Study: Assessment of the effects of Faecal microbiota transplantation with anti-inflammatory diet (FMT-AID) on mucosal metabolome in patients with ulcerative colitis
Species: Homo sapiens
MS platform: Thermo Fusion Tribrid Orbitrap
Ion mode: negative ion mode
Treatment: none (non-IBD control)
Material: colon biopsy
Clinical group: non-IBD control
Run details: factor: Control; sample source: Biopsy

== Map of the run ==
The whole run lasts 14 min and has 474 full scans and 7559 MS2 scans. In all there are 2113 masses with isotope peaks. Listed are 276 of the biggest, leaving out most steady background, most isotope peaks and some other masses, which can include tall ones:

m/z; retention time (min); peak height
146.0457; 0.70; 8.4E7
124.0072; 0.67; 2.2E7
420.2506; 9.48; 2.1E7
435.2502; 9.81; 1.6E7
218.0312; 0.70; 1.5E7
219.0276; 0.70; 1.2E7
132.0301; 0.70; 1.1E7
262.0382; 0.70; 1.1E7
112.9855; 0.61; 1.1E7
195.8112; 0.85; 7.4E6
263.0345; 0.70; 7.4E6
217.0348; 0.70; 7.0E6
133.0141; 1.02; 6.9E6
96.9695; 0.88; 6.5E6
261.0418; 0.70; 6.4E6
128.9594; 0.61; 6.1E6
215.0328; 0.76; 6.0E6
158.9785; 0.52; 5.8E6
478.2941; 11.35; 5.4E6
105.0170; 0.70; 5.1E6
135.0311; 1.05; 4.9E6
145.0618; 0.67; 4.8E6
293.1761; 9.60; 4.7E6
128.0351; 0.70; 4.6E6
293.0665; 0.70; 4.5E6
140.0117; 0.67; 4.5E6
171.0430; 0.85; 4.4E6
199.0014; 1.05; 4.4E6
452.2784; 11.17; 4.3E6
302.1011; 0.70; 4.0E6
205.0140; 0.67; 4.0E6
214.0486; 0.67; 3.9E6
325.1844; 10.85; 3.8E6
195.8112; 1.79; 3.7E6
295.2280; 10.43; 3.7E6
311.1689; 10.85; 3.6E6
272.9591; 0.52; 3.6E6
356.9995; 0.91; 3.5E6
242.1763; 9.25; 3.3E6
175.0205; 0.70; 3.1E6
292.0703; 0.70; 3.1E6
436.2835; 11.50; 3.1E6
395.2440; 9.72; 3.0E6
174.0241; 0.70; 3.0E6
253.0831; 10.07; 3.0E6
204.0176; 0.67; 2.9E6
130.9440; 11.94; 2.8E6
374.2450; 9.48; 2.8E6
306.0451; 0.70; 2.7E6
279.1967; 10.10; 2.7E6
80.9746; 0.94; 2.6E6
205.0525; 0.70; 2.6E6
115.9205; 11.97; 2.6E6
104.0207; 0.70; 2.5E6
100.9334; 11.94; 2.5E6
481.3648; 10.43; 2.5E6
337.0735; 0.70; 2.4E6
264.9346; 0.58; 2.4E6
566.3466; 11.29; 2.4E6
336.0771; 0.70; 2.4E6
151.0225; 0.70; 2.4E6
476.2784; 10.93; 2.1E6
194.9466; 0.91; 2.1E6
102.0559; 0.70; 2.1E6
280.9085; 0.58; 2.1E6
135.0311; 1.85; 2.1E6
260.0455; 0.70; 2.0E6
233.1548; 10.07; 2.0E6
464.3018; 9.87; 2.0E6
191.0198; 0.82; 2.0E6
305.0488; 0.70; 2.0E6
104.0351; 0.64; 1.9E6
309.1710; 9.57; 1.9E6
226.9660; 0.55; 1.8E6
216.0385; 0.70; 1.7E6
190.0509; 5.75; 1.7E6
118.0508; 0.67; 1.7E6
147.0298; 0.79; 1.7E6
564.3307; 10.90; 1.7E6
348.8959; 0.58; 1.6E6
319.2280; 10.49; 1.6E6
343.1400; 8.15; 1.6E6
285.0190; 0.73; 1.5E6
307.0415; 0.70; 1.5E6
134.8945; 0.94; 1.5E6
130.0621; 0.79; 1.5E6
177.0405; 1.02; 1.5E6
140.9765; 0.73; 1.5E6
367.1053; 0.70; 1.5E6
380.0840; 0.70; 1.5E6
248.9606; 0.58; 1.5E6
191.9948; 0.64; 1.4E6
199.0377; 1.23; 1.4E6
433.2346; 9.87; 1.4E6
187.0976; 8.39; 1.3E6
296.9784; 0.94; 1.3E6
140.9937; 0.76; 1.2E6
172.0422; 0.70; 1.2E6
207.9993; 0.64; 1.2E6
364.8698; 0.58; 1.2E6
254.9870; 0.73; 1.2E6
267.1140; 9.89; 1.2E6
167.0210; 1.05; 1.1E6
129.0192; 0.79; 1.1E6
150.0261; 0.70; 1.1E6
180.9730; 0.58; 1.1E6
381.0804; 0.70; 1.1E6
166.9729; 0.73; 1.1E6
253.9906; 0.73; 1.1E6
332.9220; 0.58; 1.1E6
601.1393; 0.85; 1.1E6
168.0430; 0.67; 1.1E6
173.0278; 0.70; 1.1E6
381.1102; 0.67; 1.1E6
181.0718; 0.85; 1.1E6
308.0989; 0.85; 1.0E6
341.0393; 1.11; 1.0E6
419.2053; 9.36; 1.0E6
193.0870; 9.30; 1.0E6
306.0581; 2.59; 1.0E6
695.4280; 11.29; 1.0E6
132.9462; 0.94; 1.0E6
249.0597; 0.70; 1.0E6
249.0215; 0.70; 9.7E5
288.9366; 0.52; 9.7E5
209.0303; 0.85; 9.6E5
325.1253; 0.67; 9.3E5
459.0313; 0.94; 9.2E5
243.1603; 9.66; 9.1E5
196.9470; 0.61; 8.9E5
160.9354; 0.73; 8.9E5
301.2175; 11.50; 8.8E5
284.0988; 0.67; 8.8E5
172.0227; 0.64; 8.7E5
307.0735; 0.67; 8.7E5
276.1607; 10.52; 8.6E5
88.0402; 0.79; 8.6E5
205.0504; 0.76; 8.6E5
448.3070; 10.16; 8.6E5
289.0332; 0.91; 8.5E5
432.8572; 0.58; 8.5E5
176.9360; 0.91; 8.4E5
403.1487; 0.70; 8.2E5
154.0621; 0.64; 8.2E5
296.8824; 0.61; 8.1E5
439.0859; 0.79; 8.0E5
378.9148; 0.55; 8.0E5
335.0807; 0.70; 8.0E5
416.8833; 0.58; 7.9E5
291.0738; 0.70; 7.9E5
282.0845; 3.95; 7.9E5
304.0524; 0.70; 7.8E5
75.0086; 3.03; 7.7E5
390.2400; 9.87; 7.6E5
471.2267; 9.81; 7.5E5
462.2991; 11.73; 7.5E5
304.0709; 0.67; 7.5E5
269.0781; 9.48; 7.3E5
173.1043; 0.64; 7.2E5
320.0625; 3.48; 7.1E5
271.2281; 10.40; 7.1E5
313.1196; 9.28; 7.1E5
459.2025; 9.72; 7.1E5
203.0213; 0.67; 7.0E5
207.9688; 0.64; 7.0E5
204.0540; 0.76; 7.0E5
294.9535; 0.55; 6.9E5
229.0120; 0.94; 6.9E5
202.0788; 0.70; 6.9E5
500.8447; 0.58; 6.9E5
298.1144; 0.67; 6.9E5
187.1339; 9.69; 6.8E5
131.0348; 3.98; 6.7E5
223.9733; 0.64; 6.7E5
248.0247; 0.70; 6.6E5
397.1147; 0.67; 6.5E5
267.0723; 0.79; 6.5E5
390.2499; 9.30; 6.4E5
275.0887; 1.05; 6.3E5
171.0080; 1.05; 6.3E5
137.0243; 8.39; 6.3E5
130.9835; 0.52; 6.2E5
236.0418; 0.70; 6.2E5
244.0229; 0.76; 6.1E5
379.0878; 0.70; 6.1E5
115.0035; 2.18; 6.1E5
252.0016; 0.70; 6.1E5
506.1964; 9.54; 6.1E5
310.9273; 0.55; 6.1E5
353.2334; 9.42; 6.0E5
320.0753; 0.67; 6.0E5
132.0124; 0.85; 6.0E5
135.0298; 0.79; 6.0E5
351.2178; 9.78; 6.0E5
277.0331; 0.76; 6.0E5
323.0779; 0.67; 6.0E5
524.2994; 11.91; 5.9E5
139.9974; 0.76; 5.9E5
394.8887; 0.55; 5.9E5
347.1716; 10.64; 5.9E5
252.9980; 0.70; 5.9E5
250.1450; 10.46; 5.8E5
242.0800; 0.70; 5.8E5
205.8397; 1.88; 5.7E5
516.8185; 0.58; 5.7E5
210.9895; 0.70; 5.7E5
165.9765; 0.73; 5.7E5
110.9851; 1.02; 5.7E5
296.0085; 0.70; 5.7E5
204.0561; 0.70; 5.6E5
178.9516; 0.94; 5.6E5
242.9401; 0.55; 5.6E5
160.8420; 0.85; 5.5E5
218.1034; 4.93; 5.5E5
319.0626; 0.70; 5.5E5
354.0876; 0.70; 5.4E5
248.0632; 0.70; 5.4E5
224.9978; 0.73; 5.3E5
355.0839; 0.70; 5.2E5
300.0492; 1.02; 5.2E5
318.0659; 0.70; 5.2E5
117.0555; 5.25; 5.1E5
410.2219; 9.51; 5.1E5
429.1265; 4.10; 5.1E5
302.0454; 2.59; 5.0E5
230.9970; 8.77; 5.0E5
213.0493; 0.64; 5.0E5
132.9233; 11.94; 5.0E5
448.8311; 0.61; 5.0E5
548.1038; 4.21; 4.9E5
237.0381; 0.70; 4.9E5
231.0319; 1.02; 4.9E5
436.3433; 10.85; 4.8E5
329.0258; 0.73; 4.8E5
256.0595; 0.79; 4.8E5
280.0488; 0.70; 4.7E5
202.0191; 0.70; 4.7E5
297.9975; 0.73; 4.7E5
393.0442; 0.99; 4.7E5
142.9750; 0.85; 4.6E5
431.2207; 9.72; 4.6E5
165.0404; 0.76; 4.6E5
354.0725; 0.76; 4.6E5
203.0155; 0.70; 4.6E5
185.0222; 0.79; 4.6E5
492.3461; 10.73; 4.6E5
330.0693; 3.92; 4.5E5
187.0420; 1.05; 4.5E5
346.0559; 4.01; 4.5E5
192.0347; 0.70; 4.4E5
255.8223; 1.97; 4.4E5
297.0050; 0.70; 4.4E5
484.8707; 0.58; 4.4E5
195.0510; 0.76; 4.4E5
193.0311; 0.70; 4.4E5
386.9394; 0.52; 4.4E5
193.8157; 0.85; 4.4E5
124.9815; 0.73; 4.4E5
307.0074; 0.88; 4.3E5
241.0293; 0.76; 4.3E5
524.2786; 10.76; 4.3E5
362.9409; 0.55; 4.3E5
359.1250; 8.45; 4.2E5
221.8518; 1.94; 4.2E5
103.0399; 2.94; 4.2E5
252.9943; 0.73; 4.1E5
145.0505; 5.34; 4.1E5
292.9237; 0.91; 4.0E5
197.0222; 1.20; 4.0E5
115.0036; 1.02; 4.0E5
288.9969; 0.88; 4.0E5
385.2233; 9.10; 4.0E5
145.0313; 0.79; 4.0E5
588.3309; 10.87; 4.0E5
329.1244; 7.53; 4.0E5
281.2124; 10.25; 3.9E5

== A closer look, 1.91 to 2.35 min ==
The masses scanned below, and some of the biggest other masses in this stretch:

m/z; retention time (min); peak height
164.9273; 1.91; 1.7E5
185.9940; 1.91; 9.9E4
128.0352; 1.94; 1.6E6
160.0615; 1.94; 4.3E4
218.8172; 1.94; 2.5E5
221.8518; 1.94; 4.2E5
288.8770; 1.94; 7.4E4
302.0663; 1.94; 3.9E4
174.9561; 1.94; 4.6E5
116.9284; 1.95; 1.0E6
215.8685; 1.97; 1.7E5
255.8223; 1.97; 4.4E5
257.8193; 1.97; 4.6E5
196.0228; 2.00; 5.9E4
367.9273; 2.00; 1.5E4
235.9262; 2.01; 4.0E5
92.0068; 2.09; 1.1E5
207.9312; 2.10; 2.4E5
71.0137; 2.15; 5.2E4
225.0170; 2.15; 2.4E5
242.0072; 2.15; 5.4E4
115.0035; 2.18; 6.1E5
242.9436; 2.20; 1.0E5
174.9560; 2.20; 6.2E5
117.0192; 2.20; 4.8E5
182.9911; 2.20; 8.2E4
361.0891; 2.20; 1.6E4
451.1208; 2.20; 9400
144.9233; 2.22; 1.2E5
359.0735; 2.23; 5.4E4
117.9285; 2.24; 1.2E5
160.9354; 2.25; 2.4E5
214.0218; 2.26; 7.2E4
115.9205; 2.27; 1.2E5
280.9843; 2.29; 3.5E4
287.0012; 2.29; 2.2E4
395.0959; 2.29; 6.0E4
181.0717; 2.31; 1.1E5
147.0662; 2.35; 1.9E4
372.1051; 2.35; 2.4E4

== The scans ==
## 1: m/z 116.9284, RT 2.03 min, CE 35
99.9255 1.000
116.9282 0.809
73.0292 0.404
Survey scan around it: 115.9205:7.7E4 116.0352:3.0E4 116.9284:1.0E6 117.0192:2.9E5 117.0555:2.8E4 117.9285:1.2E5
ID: Likely inorganic or metal-containing ion. A better scan would help confirm this. Estimated probability 0.78.

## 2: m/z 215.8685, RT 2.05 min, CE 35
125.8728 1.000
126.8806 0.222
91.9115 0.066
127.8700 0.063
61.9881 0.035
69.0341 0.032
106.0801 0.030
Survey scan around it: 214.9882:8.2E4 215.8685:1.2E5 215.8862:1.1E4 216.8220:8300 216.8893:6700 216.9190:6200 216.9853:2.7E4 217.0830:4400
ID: Likely inorganic or metal-containing ion. Estimated probability 0.80.

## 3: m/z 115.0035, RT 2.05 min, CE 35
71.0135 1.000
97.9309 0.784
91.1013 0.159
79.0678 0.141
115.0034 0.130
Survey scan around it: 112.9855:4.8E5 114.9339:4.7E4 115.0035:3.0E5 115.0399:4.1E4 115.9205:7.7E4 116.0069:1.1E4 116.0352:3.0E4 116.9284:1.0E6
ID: Ion formula probably C4H3O4-.

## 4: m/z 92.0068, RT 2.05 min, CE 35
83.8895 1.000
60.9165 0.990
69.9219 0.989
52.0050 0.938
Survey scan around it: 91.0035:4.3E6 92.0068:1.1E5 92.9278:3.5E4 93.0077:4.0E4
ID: Likely inorganic or metal-containing ion. Estimated probability 0.65.

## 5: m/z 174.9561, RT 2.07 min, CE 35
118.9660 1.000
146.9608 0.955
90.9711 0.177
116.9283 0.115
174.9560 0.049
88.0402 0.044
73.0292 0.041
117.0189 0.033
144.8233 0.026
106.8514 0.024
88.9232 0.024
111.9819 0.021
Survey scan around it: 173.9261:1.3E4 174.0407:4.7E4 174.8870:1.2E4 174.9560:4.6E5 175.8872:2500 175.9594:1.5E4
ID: Reads as calcium adduct ion (CaC3H3O6-). Estimated probability 0.89.

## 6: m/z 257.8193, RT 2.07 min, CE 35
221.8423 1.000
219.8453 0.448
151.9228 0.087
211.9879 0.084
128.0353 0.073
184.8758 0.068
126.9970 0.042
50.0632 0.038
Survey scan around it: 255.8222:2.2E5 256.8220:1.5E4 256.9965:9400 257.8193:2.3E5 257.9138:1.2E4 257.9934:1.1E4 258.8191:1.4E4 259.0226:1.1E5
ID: Likely inorganic or metal-containing ion. Estimated probability 0.80.

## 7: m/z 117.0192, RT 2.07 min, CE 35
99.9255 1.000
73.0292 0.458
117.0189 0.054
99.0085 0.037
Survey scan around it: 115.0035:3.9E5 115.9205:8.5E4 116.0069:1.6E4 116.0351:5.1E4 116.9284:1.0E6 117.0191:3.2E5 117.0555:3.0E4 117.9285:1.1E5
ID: Composition C4H5O4-; not identified further. The spectrum may be mixed.

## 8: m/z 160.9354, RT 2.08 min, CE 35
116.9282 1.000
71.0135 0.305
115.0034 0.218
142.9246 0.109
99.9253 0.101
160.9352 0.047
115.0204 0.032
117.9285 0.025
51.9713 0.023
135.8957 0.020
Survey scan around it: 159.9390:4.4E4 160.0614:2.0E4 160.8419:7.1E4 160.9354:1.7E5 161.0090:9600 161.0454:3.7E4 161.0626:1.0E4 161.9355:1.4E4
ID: Reads as iron adduct ion (FeCH3N3OS-). Estimated probability 0.95.

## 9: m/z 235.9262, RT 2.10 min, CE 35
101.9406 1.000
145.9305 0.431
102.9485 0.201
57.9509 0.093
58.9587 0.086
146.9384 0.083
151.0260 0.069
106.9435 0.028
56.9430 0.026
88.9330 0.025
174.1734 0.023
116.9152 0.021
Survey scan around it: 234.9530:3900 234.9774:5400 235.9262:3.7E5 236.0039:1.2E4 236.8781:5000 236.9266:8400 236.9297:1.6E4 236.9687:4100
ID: Likely inorganic or metal-containing ion. Estimated probability 0.80.

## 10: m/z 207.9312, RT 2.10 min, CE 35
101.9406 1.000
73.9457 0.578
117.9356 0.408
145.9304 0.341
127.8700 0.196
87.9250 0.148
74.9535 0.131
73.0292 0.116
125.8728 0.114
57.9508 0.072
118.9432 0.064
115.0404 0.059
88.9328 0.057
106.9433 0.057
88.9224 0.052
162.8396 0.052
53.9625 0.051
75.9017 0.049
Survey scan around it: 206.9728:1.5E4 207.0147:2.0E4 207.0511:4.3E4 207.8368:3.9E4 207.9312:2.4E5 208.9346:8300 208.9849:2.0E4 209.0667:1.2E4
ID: Likely inorganic or metal-containing ion. Estimated probability 0.80.

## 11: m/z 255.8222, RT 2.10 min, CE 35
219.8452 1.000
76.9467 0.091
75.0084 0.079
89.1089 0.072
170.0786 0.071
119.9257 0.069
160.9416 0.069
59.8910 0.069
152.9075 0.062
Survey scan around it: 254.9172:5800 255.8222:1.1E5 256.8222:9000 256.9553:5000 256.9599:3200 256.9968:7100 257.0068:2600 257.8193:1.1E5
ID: Likely inorganic or metal-containing ion. Estimated probability 0.65.

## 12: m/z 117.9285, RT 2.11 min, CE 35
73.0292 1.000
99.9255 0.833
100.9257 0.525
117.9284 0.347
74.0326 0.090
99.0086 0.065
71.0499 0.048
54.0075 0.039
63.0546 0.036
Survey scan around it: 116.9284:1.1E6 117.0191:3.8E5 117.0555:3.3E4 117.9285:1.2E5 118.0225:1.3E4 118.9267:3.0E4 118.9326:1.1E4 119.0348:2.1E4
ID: Likely inorganic or metal-containing ion. A better scan would help confirm this. Estimated probability 0.78.

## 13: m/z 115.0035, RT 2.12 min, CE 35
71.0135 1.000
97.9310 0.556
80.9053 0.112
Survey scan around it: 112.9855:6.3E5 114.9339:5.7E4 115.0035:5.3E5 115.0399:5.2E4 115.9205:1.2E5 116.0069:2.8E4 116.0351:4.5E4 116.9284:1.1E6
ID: Ion formula probably C4H3O4-. Estimated probability 0.76.
Peak formulas, by exact mass: 71.0135 C3H3O2- loss of CO2
Possible structures for C4H4O4 [M-H]- (probability): Fumaric acid, O=C(O)C=CC(=O)O 0.36; none of these 0.64

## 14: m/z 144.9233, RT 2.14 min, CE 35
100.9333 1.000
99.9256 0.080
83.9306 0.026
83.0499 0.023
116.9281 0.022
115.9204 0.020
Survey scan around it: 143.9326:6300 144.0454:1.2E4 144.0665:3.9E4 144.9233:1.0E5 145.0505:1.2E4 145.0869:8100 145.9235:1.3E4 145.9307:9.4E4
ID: Likely inorganic or metal-containing ion. Estimated probability 0.80.

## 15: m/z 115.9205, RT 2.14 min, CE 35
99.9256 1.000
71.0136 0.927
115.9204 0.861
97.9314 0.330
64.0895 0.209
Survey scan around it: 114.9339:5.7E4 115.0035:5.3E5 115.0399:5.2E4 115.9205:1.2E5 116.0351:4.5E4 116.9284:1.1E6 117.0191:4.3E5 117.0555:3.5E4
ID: Likely inorganic or metal-containing ion. Estimated probability 0.80.

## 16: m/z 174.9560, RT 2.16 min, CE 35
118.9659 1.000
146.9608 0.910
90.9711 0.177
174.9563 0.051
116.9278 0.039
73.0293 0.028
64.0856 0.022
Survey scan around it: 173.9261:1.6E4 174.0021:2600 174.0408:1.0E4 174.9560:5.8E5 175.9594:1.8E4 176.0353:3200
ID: Reads as calcium adduct ion (CaC3H3O6-). Estimated probability 0.89.

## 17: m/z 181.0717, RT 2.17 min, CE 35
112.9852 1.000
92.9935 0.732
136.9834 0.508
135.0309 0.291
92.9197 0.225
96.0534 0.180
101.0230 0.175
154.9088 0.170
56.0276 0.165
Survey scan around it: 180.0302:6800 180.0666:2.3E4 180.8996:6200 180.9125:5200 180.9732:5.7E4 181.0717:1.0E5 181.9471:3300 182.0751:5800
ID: Ion formula probably C6H13O6-. Some main peaks are unassigned, so the spectrum may be mixed.

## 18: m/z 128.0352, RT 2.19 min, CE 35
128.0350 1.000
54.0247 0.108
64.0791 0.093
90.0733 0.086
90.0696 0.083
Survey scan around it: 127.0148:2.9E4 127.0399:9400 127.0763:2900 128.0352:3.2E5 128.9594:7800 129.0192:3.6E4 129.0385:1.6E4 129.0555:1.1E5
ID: Ion formula probably C5H6NO3-.

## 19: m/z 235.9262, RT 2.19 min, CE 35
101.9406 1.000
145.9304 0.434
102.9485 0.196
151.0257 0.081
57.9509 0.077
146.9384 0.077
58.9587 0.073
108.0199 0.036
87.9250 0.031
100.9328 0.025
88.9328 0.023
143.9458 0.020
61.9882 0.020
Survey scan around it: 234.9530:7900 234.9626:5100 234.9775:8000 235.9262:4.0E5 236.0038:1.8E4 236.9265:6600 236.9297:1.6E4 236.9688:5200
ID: Likely inorganic or metal-containing ion. Estimated probability 0.80.

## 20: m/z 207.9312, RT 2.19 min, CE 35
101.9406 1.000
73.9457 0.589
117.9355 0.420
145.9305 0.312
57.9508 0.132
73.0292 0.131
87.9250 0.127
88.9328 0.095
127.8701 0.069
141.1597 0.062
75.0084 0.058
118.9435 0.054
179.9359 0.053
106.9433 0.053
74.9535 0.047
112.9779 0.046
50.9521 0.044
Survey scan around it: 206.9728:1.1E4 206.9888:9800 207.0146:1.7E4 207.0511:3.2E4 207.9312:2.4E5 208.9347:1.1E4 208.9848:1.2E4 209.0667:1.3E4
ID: Likely inorganic or metal-containing ion. Estimated probability 0.80.

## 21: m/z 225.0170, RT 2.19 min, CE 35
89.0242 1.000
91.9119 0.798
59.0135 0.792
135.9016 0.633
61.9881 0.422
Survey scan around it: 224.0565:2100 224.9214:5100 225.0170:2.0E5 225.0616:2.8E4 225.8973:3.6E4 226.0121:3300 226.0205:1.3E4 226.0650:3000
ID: Ion formula probably C6H10O7P-. A better scan would help confirm this. Some main peaks are unassigned, so the spectrum may be mixed.

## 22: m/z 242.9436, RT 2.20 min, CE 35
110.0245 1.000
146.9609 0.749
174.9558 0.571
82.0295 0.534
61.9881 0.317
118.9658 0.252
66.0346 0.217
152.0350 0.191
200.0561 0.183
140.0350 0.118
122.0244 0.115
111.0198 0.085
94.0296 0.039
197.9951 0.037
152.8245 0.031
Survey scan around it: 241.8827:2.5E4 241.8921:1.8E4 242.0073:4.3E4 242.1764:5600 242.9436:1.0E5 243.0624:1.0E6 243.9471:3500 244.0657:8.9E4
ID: Unassigned. The spectrum may be mixed.

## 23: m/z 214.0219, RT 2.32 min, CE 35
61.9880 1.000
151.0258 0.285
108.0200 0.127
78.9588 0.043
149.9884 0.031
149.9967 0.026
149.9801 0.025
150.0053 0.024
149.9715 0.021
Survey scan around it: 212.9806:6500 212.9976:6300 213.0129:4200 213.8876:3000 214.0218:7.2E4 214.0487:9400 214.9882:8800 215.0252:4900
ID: Ion formula probably C5H4N5O5-. Estimated probability 0.78.
Peak formulas, by exact mass: 108.0200 C4H2N3O- loss of CH2N2O4

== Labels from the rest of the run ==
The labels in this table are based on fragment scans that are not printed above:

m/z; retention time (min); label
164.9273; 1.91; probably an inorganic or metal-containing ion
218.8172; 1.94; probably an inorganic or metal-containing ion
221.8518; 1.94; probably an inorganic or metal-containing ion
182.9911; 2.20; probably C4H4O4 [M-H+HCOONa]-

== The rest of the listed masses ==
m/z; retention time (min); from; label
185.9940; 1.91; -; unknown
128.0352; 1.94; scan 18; tentatively C5H6NO3-
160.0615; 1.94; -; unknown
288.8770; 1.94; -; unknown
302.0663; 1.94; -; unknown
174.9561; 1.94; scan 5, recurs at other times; probably a calcium adduct ion (perhaps background, or a peak's tail)
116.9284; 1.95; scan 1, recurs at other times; probably an inorganic or metal-containing ion (perhaps background, or a peak's tail)
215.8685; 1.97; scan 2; probably an inorganic or metal-containing ion
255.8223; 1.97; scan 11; probably an inorganic or metal-containing ion
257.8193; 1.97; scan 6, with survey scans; probably an isotope peak of 255.8223
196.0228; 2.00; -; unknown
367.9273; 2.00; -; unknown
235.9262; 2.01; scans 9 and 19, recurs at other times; probably an inorganic or metal-containing ion (perhaps background, or a peak's tail)
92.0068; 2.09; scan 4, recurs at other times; probably an inorganic or metal-containing ion (perhaps background, or a peak's tail)
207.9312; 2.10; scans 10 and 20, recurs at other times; probably an inorganic or metal-containing ion (perhaps background, or a peak's tail)
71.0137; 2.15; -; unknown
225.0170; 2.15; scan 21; tentatively C6H10O7P- (the spectrum may be mixed)
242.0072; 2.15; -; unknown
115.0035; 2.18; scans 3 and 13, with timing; probably [M-H]- of the molecule that gives 182.9911 (C4H4O4)
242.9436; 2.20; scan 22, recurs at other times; unknown (perhaps background, or a peak's tail)
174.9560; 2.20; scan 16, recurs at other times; probably a calcium adduct ion (perhaps background, or a peak's tail)
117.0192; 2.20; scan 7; probably C4H5O4- (the spectrum may be mixed)
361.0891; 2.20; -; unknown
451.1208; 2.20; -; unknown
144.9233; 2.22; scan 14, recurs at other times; probably an inorganic or metal-containing ion (perhaps background, or a peak's tail)
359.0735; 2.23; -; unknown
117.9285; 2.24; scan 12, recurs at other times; probably an inorganic or metal-containing ion (perhaps background, or a peak's tail)
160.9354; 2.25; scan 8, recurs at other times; probably an iron adduct ion (perhaps background, or a peak's tail)
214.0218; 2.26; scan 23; tentatively C5H4N5O5-
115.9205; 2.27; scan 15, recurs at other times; probably an inorganic or metal-containing ion (perhaps background, or a peak's tail)
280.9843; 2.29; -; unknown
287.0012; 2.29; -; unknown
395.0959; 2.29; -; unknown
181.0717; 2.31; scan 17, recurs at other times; tentatively C6H13O6- (the spectrum may be mixed) (perhaps background, or a peak's tail)
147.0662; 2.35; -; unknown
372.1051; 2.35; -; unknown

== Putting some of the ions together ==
- At 2.20 min, 2 masses probably come from one molecule, C4H4O4: 182.9911 [M-H+HCOONa]- and 115.0035 [M-H]-.